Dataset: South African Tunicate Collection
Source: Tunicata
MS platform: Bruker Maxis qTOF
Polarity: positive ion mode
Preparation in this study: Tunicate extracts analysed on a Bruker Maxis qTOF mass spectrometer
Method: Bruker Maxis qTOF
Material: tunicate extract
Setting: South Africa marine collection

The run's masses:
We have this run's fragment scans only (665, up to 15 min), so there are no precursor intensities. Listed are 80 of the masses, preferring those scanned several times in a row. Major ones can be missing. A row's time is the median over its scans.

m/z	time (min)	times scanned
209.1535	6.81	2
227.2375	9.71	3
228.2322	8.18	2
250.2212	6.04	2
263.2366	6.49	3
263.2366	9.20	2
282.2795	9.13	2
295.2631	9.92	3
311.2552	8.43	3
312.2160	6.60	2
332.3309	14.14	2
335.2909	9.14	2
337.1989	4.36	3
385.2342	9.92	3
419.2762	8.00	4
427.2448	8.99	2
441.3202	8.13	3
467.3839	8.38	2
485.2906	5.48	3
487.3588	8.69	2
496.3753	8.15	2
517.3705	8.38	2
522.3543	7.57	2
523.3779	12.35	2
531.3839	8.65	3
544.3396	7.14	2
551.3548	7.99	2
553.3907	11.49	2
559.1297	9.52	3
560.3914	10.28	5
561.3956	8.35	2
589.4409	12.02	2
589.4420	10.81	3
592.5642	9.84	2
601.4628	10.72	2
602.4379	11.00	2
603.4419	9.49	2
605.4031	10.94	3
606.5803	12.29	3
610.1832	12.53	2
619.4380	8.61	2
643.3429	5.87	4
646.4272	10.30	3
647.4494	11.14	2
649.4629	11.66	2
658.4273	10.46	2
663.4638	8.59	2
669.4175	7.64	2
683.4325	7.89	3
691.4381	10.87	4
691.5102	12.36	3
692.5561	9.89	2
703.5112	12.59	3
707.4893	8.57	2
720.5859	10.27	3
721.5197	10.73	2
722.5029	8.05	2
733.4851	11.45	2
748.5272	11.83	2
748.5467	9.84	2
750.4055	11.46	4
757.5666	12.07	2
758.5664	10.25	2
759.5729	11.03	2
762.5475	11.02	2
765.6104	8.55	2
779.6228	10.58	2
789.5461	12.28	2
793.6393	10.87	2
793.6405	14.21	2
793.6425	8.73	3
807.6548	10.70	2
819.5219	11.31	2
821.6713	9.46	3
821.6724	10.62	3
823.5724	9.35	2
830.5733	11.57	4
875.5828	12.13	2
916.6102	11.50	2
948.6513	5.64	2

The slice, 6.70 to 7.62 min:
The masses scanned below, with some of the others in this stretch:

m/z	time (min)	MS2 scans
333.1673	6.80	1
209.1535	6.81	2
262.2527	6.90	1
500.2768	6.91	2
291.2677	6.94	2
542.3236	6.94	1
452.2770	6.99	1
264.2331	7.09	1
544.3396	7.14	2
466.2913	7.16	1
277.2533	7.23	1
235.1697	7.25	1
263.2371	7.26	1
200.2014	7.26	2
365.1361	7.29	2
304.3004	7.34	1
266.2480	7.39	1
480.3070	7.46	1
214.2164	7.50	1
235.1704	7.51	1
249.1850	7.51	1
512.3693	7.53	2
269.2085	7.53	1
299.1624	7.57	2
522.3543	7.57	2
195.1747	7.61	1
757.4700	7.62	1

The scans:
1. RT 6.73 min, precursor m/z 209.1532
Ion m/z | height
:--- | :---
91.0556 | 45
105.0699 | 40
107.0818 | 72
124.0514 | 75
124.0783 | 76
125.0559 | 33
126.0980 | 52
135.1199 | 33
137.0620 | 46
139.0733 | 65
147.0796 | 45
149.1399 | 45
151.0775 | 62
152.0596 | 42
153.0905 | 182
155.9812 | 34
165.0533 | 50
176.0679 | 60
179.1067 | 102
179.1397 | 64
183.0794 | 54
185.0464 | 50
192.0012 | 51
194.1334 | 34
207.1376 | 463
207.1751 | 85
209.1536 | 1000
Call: C13H21O2+; most likely C13H20O2 as [M+H]+. No structure assigned.

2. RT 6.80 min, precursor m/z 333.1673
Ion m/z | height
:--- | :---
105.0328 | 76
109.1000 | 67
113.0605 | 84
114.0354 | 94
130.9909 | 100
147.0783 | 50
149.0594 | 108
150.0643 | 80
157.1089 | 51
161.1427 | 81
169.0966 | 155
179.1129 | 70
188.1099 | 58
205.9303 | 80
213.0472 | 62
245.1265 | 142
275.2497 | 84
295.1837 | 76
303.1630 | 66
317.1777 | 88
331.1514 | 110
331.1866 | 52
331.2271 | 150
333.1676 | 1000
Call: Best ion formula, uncertain: C17H26NaO5+. This scan alone may not settle the call.

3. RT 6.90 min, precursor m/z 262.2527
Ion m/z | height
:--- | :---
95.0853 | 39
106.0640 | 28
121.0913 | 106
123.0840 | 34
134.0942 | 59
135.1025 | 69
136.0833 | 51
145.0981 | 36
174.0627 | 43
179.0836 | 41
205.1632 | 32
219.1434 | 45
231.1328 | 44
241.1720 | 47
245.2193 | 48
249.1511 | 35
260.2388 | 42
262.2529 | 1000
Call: Best ion formula, uncertain: C18H32N+. This scan alone may not settle the call.

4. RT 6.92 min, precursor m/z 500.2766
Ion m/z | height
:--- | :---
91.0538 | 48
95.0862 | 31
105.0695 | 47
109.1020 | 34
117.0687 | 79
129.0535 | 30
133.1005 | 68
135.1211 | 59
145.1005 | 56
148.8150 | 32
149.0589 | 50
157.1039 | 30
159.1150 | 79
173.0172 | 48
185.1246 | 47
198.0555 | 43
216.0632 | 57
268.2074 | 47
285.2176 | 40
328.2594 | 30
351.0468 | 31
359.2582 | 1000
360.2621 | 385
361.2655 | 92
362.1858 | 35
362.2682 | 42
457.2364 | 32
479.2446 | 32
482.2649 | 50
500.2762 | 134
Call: Level 3: LPE 20:5 | C25H42NO7P | [M+H]+.
Peak formulas, by exact mass: 91.0538: C7H7+; 105.0695: C8H9+; 133.1005: C10H13+; 145.1005: C11H13+; 149.0589: C9H9O2+; 198.0555: C12H8NO2+; 216.0632: C5H15NO6P+; 268.2074: C19H26N+; 359.2582: C23H35O3+; 482.2649: C25H41NO6P+; 500.2762: C25H43NO7P+ (precursor)

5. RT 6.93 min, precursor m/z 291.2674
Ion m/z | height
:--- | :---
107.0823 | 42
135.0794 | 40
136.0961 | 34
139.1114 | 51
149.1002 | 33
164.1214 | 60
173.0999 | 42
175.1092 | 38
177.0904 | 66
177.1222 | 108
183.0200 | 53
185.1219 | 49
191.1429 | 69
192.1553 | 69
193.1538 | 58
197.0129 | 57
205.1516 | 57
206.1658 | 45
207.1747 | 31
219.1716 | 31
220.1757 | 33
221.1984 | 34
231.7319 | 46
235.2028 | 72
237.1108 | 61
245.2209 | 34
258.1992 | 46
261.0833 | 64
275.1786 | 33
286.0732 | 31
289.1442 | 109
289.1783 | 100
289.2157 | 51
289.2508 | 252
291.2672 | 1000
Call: Best ion formula, uncertain: C20H35O+.

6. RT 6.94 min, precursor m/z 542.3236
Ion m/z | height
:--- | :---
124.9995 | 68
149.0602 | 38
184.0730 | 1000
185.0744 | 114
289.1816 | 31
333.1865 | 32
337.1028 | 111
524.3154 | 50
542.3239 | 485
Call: Probably LPC 20:5, C28H48NO7P, as [M+H]+.
Peak formulas, by exact mass: 124.9995: C2H6O4P+; 184.0730: C5H15NO4P+; 524.3154: C28H47NO6P+; 542.3239: C28H49NO7P+ (precursor)

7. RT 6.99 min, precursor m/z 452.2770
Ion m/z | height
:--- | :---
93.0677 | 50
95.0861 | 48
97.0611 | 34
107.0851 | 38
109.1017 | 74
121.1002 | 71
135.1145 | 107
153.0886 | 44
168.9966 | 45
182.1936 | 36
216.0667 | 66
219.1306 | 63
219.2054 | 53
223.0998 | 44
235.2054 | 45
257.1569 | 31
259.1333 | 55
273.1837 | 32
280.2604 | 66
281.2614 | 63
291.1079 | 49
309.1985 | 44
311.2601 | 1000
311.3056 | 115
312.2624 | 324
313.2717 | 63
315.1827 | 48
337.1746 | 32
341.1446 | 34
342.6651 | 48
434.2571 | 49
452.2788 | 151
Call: LPE 16:1, C21H42NO7P, [M+H]+; lysophosphatidylethanolamine by its class-specific fragments.
Peak formulas, by exact mass: 95.0861: C7H11+; 109.1017: C8H13+; 121.1002: C9H13+; 235.2054: C16H27O+; 311.2601: C19H35O3+; 452.2788: C21H43NO7P+ (precursor)

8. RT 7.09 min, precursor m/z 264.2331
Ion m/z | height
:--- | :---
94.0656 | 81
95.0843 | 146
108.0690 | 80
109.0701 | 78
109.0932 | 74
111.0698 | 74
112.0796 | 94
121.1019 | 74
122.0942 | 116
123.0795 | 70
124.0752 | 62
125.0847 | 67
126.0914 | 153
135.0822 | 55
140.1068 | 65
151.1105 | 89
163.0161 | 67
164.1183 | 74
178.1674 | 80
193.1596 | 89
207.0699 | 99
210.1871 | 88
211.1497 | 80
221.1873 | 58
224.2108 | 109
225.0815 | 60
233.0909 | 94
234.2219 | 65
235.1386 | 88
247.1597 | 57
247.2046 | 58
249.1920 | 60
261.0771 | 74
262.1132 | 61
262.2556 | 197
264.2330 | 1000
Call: Best ion formula, uncertain: C17H30NO+. This scan alone may not settle the call.

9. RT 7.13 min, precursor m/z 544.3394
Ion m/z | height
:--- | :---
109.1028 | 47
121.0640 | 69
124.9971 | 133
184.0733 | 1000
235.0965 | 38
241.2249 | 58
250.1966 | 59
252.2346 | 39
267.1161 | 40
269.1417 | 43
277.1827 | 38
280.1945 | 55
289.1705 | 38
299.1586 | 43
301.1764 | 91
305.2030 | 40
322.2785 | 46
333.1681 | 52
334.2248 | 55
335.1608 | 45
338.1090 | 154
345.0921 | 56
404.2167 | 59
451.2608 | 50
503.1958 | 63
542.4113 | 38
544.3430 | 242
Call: C28H51NO7P+; most likely C28H50NO7P as [M+H]+. No structure assigned. Class: Glycerophospholipids.
Peak formulas, by exact mass: 121.0640: C8H9O+; 184.0733: C5H15NO4P+; 301.1764: C12H30O6P+; 335.1608: C15H28O6P+; 451.2608: C25H40O5P+; 544.3430: C28H51NO7P+ (precursor)

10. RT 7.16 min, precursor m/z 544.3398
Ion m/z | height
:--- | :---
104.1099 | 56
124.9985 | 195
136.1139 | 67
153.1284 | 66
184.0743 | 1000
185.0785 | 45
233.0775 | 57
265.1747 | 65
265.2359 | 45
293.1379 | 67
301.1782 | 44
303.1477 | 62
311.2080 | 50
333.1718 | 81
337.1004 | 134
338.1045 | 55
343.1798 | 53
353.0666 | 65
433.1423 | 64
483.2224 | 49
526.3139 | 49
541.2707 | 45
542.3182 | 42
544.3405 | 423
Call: C28H51NO7P+; most likely C28H50NO7P as [M+H]+. No structure assigned. Class: Glycerophospholipids.
Peak formulas, by exact mass: 153.1284: C10H17O+; 184.0743: C5H15NO4P+; 233.0775: C6H18O7P+; 301.1782: C12H30O6P+; 544.3405: C28H51NO7P+ (precursor)

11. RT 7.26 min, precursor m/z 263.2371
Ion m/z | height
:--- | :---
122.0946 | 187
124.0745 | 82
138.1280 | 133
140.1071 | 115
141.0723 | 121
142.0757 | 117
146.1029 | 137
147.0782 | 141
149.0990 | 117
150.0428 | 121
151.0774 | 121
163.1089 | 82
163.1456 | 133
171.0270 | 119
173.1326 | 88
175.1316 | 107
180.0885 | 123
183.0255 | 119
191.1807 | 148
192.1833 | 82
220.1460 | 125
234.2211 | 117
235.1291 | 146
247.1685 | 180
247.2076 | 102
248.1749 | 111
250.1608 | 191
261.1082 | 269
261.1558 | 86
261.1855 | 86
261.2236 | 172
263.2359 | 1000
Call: Best ion formula, uncertain: C18H31O+. Much of the strong signal is not assigned to this ion.

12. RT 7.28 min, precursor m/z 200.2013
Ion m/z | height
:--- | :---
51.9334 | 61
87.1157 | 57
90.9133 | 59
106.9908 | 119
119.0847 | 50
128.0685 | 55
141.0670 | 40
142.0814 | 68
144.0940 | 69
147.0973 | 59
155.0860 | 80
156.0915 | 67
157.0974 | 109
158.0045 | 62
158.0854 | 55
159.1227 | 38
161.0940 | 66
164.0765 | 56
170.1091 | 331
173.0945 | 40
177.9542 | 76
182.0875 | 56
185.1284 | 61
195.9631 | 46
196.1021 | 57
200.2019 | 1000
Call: Best ion formula, uncertain: C12H26NO+. This scan alone may not settle the call.

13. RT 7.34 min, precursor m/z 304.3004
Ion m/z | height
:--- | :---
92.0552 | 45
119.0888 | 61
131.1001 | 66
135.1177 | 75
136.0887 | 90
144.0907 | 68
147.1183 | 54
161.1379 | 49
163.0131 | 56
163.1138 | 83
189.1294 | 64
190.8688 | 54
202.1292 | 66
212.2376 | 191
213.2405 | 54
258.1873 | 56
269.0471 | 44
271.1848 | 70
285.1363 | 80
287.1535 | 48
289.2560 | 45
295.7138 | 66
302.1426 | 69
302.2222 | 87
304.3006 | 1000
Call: Best ion formula, uncertain: C21H38N+.

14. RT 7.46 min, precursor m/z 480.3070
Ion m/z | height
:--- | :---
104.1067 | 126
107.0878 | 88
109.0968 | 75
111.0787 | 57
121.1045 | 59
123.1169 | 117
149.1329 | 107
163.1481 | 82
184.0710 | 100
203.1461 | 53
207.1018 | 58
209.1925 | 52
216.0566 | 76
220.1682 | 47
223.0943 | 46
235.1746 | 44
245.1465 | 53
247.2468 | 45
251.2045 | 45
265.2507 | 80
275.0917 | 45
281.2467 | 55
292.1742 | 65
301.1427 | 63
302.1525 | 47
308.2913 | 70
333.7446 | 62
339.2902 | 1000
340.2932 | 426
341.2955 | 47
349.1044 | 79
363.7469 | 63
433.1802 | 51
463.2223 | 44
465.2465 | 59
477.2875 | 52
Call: The ion is C23H47NO7P+. Class: Glycerophospholipids.
Peak formulas, by exact mass: 104.1067: C5H14NO+; 123.1169: C9H15+; 149.1329: C11H17+; 163.1481: C12H19+; 207.1018: C12H15O3+; 281.2467: C18H33O2+; 301.1427: C11H26O7P+; 339.2902: C21H39O3+

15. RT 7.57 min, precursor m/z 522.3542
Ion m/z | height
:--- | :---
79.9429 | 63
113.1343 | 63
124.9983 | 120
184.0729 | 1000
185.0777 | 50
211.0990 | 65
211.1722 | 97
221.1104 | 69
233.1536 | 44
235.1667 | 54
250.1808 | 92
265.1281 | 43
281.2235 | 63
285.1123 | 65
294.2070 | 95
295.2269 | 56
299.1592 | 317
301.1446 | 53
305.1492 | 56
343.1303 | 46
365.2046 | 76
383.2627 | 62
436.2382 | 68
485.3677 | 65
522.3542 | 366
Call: The ion is C26H53NO7P+. Class: Glycerophospholipids.
Peak formulas, by exact mass: 184.0729: C5H15NO4P+; 233.1536: C15H21O2+; 250.1808: C15H24NO2+; 281.2235: C14H34O3P+; 295.2269: C18H31O3+; 522.3542: C26H53NO7P+ (precursor)

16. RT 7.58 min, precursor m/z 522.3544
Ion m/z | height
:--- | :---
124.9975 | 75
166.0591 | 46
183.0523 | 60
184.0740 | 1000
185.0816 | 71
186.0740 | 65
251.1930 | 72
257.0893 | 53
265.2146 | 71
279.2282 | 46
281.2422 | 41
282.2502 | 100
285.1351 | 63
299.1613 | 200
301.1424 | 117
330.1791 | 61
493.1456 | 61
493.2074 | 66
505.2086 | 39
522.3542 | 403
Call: The ion is C26H53NO7P+. Class: Glycerophospholipids.
Peak formulas, by exact mass: 184.0740: C5H15NO4P+; 185.0816: C9H13O4+; 265.2146: C17H29O2+; 299.1613: C12H28O6P+; 301.1424: C11H26O7P+; 522.3542: C26H53NO7P+ (precursor)

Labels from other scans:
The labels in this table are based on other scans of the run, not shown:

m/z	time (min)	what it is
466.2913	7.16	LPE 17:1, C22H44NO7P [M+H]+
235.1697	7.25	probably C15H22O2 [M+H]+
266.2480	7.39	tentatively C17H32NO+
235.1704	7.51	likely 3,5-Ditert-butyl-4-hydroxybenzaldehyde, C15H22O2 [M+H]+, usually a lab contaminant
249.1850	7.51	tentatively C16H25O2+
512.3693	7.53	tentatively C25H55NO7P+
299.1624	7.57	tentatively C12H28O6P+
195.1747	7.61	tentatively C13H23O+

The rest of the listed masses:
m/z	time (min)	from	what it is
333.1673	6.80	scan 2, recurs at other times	tentatively C17H26NaO5+ (perhaps background, or a peak's tail)
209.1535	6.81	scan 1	probably C13H20O2 [M+H]+
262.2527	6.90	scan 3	tentatively C18H32N+
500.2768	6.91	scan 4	LPE 20:5, C25H42NO7P [M+H]+
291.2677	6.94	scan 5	tentatively C20H35O+
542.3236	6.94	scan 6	likely LPC 20:5, C28H48NO7P [M+H]+
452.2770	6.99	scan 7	LPE 16:1, C21H42NO7P [M+H]+
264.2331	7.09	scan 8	tentatively C17H30NO+
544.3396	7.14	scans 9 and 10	probably C28H50NO7P [M+H]+
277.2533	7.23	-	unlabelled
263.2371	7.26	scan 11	tentatively C18H31O+ (the spectrum may be mixed)
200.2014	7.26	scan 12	tentatively C12H26NO+
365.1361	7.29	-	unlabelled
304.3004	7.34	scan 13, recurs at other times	tentatively C21H38N+ (perhaps background, or a peak's tail)
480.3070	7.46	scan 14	C23H47NO7P+
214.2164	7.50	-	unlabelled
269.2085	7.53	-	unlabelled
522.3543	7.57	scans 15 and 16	C26H53NO7P+
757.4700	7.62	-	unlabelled